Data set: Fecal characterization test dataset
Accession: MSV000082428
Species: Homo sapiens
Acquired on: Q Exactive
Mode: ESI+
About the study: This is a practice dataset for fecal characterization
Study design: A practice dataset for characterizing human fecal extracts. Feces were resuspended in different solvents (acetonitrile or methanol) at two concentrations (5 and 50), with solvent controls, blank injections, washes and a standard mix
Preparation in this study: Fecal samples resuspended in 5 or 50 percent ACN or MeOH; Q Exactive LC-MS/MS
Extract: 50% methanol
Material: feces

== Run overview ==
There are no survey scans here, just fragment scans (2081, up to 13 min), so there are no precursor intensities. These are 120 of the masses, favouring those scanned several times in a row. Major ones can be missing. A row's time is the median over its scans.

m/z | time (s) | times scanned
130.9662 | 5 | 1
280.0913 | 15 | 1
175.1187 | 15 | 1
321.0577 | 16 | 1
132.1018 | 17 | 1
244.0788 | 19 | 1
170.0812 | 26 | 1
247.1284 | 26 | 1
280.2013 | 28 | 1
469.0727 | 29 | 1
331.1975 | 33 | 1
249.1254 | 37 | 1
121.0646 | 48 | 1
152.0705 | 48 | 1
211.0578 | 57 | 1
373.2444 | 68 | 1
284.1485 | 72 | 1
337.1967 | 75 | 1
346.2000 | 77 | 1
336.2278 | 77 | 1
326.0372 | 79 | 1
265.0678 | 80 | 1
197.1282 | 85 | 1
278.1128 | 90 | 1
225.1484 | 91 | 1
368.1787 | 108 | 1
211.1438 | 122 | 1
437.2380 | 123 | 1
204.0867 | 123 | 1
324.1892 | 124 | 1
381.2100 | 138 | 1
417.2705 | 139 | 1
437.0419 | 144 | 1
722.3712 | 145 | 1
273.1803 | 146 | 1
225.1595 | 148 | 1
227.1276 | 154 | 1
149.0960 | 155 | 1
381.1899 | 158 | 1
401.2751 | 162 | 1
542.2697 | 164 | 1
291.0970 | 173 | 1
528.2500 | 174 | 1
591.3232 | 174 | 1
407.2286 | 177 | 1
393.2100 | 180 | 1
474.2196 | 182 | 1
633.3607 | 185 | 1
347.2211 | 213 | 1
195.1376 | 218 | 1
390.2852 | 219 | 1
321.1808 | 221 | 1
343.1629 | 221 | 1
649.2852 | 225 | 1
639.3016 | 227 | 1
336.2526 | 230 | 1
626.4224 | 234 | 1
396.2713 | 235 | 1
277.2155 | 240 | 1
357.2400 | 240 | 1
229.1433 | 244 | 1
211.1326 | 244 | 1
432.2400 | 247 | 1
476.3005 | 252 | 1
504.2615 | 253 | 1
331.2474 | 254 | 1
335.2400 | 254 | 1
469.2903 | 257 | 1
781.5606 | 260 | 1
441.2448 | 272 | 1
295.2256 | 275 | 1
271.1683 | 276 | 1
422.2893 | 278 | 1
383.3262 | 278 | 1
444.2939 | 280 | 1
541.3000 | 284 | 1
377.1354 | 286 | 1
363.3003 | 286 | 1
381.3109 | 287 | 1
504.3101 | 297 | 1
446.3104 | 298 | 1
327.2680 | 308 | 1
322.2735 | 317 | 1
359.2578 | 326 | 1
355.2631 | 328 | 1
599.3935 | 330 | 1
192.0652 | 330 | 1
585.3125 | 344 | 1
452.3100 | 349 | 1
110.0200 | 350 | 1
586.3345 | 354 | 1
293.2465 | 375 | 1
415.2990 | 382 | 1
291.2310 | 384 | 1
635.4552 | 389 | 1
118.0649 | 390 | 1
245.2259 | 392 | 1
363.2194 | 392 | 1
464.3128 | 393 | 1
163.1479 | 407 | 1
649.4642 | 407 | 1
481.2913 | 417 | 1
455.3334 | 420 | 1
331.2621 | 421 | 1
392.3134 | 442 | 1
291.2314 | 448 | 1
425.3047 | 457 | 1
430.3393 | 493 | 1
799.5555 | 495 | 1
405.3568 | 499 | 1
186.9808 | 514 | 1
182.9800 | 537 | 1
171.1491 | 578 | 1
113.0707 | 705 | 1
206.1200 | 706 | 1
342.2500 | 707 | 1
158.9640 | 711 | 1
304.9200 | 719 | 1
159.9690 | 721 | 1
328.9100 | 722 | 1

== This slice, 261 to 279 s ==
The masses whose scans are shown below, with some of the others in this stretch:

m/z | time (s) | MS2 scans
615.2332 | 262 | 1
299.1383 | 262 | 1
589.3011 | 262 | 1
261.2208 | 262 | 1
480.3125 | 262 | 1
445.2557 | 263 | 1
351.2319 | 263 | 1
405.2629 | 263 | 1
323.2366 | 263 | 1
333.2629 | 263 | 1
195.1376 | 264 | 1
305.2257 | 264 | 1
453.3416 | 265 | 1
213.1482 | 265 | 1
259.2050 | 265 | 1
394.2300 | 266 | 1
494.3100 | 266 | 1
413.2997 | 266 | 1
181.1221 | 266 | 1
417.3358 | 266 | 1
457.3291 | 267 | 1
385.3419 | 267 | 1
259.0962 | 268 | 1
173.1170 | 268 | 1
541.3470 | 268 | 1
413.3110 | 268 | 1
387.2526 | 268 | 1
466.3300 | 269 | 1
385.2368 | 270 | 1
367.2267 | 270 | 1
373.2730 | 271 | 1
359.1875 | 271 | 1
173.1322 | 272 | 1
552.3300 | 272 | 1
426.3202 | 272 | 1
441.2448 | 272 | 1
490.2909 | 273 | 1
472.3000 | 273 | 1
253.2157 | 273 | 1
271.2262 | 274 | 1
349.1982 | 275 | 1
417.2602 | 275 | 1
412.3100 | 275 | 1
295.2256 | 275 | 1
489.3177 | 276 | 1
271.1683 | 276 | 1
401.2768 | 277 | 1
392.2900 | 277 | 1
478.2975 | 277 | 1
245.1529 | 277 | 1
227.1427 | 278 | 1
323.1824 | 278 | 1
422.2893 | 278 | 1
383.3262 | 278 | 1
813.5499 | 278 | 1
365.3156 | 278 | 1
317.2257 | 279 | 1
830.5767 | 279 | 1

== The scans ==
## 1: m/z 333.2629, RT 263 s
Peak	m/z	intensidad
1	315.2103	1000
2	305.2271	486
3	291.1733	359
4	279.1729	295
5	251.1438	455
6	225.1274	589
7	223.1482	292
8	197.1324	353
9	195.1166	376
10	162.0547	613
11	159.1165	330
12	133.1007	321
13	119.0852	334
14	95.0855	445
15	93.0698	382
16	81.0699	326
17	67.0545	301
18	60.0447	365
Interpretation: Best ion formula, uncertain: C18H37O5+. Another ion of the same compound would help confirm this.

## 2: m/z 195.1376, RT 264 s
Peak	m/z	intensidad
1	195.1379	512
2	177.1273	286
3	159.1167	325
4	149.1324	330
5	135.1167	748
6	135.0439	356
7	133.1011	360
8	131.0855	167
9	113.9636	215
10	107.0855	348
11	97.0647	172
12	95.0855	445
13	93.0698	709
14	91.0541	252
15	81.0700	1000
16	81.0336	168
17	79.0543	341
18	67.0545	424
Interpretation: Assigned product ions: 135.1167 C10H15+, 93.0698 C7H9+, 81.0700 C6H9+. Composition C12H19O2+; not identified further. Estimated probability 1.00.

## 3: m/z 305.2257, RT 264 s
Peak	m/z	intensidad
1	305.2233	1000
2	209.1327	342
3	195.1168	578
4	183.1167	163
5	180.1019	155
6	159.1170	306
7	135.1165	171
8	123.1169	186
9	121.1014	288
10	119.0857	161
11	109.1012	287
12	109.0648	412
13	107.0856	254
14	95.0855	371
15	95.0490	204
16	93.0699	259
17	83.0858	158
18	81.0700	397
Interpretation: Fragments with one fitting formula: 159.1170 C12H15+, 121.1014 C9H13+, 109.1012 C8H13+, 95.0855 C7H11+, 81.0700 C6H9+.

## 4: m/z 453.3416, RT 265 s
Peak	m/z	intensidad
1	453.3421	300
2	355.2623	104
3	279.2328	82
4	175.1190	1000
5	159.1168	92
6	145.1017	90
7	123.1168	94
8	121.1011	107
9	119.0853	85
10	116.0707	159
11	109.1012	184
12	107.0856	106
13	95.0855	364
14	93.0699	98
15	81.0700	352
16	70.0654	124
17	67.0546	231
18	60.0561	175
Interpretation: Ranked ion formulas (unconfirmed): C24H45N4O4+, score 0.53. The first would be C24H44N4O4 as [M+H]+. If C24H45N4O4+: fragment formulas: 175.1190 C6H15N4O2+, 116.0707 C5H10NO2+, 109.1012 C8H13+, 95.0855 C7H11+, 81.0700 C6H9+, 67.0546 C5H7+. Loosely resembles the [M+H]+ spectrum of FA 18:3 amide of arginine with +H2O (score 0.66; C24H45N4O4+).

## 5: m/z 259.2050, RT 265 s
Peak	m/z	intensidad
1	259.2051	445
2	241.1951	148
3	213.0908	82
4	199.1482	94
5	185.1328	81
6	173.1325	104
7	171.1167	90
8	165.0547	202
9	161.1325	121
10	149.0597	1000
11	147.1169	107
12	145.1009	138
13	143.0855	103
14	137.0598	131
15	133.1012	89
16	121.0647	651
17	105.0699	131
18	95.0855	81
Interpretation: Mass differences fit H2O to 241.1951. Assigned ions: 241.1951 C18H25+, 161.1325 C12H17+, 147.1169 C11H15+, 145.1009 C11H13+, 121.0647 C8H9O+, 105.0699 C8H9+. Best ion formula, uncertain: C18H27O+. Estimated probability 0.76.

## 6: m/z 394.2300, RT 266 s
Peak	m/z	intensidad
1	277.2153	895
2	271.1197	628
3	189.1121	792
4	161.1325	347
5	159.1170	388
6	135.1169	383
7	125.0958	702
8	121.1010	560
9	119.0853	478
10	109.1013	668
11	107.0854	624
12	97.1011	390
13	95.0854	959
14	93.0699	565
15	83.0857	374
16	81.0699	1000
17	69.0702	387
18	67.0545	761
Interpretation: Fragments with one fitting formula: 125.0958 C8H13O+, 109.1013 C8H13+, 95.0854 C7H11+, 81.0699 C6H9+, 67.0545 C5H7+.

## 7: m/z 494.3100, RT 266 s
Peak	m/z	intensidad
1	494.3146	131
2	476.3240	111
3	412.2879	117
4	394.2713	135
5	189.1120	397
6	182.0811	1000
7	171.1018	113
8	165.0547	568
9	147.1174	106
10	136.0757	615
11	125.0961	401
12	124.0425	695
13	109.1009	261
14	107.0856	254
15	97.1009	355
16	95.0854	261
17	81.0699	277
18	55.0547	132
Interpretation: Fragment formulas: 189.1120 C9H17O4+, 182.0811 C9H12NO3+, 165.0547 C9H9O3+, 136.0757 C8H10NO+, 125.0961 C8H13O+, 97.1009 C7H13+. Best ion formula, uncertain: C27H44NO7+. Estimated probability 0.70.

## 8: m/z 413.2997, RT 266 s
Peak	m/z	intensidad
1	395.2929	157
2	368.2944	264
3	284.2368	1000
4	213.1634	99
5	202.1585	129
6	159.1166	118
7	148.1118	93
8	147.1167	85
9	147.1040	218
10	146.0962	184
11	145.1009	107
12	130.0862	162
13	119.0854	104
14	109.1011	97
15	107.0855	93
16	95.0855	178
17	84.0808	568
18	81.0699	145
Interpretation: Assigned ions: 284.2368 C20H30N+, 84.0808 C5H10N+. C22H41N2O5+ fits the precursor's mass; [M+H]+ of C22H40N2O5. Structure not assigned.

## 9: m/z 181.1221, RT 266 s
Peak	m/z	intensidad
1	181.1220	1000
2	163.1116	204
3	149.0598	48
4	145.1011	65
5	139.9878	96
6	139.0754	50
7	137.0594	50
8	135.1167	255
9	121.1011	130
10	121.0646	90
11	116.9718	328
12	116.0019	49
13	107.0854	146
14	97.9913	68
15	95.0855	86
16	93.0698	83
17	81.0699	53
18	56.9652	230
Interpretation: Mass differences fit H2O to 163.1116, 2 H2O to 145.1011, CH2O2 to 135.1167, C2H4O2 to 121.1011. Fragments: 163.1116 C11H15O+, 135.1167 C10H15+, 107.0854 C8H11+. Likely Dihydroactinidiolide, CC1(C)CCCC2(C)OC(=O)C=C12 (C11H16O2, [M+H]+). Estimated probability 0.85.
Chance of each structure for C11H16O2 [M+H]+:
Dihydroactinidiolide, CC1(C)CCCC2(C)OC(=O)C=C12 85%
none of these 15%

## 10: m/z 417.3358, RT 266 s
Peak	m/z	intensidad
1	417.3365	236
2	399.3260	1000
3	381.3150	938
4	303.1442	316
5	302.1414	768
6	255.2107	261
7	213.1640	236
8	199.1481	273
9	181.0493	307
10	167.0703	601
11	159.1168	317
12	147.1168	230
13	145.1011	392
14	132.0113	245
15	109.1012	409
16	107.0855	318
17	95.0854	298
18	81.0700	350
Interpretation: Mass differences fit H2O to 399.3260, 2 H2O to 381.3150. Fragment formulas: 399.3260 C27H43O2+, 381.3150 C27H41O+, 167.0703 C9H11O3+, 109.1012 C8H13+. [M+H-2H2O]+ of C27H48O5; a weak lead is 5beta-Bufol, CC(CCCC(C)(O)CO)C1CCC2C3C(O)CC4CC(O)CCC4(C)C3CC(O)C12C or something close to it. Estimated probability 0.68.

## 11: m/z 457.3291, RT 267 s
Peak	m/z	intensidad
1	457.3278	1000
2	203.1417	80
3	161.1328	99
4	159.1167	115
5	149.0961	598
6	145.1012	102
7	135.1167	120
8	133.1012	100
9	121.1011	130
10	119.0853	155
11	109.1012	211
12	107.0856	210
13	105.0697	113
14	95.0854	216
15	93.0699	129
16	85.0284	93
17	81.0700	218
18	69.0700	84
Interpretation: Fragments with one fitting formula: 149.0961 C10H13O+, 109.1012 C8H13+, 107.0856 C8H11+, 95.0854 C7H11+, 81.0700 C6H9+. Ranked ion formulas (unconfirmed): C29H45O4+, score 0.38.

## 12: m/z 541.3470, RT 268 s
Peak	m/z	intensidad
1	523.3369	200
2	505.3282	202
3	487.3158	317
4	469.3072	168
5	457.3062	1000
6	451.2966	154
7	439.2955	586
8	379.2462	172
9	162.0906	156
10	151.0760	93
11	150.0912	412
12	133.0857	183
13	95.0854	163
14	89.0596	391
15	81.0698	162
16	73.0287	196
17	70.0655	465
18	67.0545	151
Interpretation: Mass differences fit H2O to 523.3369, 3 H2O to 487.3158. Best ion formula, uncertain: C28H49N2O8+. Estimated probability 0.59.

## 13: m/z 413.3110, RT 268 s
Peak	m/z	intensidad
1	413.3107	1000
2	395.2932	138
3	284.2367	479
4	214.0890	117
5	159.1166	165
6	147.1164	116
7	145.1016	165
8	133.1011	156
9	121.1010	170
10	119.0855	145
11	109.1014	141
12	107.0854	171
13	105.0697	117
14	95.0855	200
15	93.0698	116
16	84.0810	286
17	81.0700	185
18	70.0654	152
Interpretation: Fragments with one fitting formula: 121.1010 C9H13+, 107.0854 C8H11+, 95.0855 C7H11+, 84.0810 C5H10N+, 81.0700 C6H9+. Ranked ion formulas (unconfirmed): C21H41N4O4+, score 0.32.

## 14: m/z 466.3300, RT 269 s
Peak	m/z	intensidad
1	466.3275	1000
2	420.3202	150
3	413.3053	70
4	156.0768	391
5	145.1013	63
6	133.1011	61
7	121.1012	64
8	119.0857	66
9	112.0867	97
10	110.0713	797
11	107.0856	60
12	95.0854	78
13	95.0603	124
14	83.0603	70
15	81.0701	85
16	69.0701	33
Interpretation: Fragments with one fitting formula: 156.0768 C6H10N3O2+, 112.0867 C5H10N3+, 110.0713 C5H8N3+, 95.0603 C5H7N2+, 81.0701 C6H9+.

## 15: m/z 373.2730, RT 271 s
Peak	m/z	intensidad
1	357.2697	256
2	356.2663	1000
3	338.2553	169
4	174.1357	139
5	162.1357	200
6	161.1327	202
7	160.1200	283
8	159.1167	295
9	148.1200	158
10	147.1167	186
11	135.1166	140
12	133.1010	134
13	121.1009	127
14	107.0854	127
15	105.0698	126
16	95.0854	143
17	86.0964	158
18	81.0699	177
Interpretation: Fragments with one fitting formula: 161.1327 C12H17+, 159.1167 C12H15+, 147.1167 C11H15+, 86.0964 C5H12N+, 81.0699 C6H9+.

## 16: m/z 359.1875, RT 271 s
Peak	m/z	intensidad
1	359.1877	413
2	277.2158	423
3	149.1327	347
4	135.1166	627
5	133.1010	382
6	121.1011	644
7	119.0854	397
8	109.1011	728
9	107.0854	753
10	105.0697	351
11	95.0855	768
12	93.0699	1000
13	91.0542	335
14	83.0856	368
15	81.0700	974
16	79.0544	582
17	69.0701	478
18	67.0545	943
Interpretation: Fragments with one fitting formula: 107.0854 C8H11+, 95.0855 C7H11+, 93.0699 C7H9+, 81.0700 C6H9+, 67.0545 C5H7+. Ranked ion formulas (unconfirmed): C18H31O5S+, score 0.23; C21H28ClN2O+, score 0.13.

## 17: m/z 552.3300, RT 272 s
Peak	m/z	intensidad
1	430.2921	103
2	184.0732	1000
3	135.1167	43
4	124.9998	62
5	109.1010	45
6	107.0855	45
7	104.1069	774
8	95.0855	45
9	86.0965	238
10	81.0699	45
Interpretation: Assigned ions: 184.0732 C5H15NO4P+, 104.1069 C5H14NO+, 86.0965 C5H12N+. Tentatively the lipid LPC 18:2;O2 (C26H50NO9P, [M+H]+). Estimated probability 0.88.

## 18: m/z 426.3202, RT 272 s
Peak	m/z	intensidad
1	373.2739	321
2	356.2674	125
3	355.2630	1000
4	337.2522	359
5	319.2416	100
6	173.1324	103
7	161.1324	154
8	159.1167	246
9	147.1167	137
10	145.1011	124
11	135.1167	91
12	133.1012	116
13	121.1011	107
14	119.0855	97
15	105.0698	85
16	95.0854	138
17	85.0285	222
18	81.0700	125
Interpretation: Peaks explained: 373.2739 C24H37O3+, 355.2630 C24H35O2+, 337.2522 C24H33O+. Likely Muricholic acid, CC(CCC(=O)O)C1CCC2C3C(O)C(O)C4CC(O)CCC4(C)C3CCC12C (C24H40O5, [M+NH4]+). Estimated probability 0.73.
Chance of each structure for C24H40O5 [M+NH4]+:
Muricholic acid, CC(CCC(=O)O)C1CCC2C3C(O)C(O)C4CC(O)CCC4(C)C3CCC12C 73%
CC(CCC(=O)O)C1CCC2C3C(O)CC4CC(O)CCC4(C)C3C(O)CC12C 5%
none of these 22%

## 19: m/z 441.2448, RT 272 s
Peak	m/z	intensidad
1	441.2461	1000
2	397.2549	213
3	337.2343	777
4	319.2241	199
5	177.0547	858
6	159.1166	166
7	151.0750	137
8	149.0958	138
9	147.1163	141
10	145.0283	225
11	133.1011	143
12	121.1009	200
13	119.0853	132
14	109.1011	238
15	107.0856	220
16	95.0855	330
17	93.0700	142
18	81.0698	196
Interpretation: Mass differences fit CO2 to 397.2549. Assigned ions: 337.2343 C18H34NaO4+, 177.0547 C10H9O3+, 95.0855 C7H11+. Ion C21H38NaO8+, likely [M+Na]+ of C21H38O8; structure open. Estimated probability 0.77.

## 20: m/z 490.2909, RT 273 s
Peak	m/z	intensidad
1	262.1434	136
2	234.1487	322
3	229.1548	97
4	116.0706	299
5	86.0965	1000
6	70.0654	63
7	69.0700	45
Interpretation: Assigned product ions: 262.1434 C15H20NO3+, 234.1487 C14H20NO2+, 229.1548 C11H21N2O3+, 116.0706 C5H10NO2+, 86.0965 C5H12N+, 70.0654 C4H8N+. Best ion formula, uncertain: C26H40N3O6+. Estimated probability 0.86.

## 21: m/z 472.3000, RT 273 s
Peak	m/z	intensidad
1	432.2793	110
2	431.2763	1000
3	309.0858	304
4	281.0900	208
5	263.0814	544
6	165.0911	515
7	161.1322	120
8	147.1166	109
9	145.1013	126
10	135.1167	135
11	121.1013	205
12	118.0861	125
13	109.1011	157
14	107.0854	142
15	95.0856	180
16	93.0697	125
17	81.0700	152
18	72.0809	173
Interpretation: Fragments with one fitting formula: 121.1013 C9H13+, 109.1011 C8H13+, 95.0856 C7H11+, 81.0700 C6H9+, 72.0809 C4H10N+.

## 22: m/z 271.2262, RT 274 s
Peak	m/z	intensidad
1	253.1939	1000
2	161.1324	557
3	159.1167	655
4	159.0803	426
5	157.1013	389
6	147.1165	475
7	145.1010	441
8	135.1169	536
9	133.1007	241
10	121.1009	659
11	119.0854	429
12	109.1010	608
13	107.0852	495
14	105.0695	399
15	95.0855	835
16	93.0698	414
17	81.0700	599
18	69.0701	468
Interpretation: Composition C16H31O3+; not identified further. A better scan would help confirm this. Estimated probability 0.97.

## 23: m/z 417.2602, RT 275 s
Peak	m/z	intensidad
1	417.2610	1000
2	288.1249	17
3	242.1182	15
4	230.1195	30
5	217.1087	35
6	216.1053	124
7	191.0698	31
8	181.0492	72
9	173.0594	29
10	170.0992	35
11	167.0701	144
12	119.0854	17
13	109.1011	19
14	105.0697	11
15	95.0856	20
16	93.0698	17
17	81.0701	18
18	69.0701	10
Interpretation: Peaks explained: 191.0698 C11H11O3+, 181.0492 C9H9O4+, 167.0701 C9H11O3+. Best ion formula, uncertain: C23H38NaO5+. Estimated probability 0.54.

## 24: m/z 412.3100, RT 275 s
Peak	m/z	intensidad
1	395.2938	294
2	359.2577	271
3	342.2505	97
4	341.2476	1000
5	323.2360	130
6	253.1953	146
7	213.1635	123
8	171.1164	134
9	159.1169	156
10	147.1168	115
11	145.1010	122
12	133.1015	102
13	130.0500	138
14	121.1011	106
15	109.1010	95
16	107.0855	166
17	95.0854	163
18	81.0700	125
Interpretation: Fragments with one fitting formula: 171.1164 C13H15+, 159.1169 C12H15+, 130.0500 C5H8NO3+, 107.0855 C8H11+, 95.0854 C7H11+.

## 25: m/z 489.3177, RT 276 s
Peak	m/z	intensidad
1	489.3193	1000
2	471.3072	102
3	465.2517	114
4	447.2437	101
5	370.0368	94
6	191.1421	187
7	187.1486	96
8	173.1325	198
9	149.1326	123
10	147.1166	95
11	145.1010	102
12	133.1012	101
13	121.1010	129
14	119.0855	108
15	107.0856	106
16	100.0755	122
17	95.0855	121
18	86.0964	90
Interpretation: Mass differences fit H2O to 471.3072. Fragments with one fitting formula: 173.1325 C13H17+, 149.1326 C11H17+, 121.1010 C9H13+, 100.0755 C5H10NO+, 95.0855 C7H11+.

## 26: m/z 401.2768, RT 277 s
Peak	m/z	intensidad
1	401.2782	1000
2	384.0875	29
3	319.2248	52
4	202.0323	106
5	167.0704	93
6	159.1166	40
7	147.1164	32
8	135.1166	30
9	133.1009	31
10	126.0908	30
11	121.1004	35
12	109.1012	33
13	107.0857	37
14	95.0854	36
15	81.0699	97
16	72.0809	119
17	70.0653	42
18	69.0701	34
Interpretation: Ion C22H38N2NaO3+, likely [M+Na]+ of C22H38N2O3; structure open. Another ion of the same compound would help confirm this. Estimated probability 0.81.

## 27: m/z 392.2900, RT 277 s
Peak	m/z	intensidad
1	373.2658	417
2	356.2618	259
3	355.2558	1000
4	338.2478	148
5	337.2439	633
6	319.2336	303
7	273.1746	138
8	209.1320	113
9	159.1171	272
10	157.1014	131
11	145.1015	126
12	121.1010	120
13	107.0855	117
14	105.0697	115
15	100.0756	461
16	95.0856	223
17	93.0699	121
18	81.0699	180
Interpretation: Fragments with one fitting formula: 159.1171 C12H15+, 157.1014 C12H13+, 100.0756 C5H10NO+, 95.0856 C7H11+, 81.0699 C6H9+.

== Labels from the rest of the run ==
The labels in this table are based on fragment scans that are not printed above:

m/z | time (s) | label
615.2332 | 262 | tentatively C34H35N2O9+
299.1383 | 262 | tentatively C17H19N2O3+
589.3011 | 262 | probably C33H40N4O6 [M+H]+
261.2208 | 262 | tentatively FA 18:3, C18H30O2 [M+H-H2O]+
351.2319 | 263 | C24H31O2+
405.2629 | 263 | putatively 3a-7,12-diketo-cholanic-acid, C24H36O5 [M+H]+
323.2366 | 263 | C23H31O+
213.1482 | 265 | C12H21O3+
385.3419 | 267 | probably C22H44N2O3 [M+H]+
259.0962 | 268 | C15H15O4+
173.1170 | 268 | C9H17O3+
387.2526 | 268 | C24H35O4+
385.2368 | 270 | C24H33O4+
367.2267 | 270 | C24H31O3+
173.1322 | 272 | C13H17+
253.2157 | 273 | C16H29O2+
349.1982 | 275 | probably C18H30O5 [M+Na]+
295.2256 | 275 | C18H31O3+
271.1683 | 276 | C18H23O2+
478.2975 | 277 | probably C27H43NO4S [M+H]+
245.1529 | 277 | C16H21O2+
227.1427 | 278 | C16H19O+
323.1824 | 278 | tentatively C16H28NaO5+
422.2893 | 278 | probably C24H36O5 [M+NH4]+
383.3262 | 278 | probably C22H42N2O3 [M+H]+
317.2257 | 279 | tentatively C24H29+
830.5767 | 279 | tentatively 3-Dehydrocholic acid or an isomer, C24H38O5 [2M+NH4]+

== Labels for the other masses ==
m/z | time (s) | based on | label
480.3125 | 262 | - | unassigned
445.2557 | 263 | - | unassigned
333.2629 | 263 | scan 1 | tentatively C18H37O5+
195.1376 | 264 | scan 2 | C12H19O2+
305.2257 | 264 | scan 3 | unassigned
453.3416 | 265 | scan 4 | unassigned
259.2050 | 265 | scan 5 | tentatively C18H27O+
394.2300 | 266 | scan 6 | unassigned
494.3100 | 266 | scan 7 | tentatively C27H44NO7+
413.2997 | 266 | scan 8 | probably C22H40N2O5 [M+H]+
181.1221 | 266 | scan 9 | likely Dihydroactinidiolide, C11H16O2 [M+H]+
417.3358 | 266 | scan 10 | tentatively 5beta-Bufol or an isomer, C27H48O5 [M+H-2H2O]+
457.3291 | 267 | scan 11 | unassigned
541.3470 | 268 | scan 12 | tentatively C28H49N2O8+
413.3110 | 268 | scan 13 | unassigned
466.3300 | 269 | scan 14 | unassigned
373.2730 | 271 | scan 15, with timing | probably [M+H-2H2O]+ of the molecule that gives 426.3202 (likely Muricholic acid)
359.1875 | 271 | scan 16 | unassigned
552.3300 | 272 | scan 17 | tentatively LPC 18:2;O2, C26H50NO9P [M+H]+
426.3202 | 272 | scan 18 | likely Muricholic acid, C24H40O5 [M+NH4]+
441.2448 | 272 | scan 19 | probably C21H38O8 [M+Na]+
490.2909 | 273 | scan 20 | tentatively C26H40N3O6+
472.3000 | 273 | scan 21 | unassigned
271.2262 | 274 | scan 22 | probably C16H31O3+
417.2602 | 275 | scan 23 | tentatively C23H38NaO5+
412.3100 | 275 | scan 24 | unassigned
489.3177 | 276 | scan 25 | unassigned
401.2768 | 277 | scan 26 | probably C22H38N2O3 [M+Na]+
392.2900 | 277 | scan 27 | unassigned
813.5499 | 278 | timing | probably [2M+H]+ of the molecule that gives 830.5767 (tentatively 3-Dehydrocholic acid or an isomer)
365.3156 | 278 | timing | probably [M+H-H2O]+ of the molecule that gives 383.3262 (C22H42N2O3)

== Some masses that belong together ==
- At 272 s, 2 masses probably come from one molecule, likely Muricholic acid (C24H40O5): 426.3202 [M+NH4]+ and 373.2730 [M+H-2H2O]+.
- At 278 s, 2 masses probably come from one molecule, C22H42N2O3: 383.3262 [M+H]+ and 365.3156 [M+H-H2O]+.
- At 279 s, 2 masses probably come from one molecule, tentatively 3-Dehydrocholic acid or an isomer (C24H38O5): 830.5767 [2M+NH4]+ and 813.5499 [2M+H]+.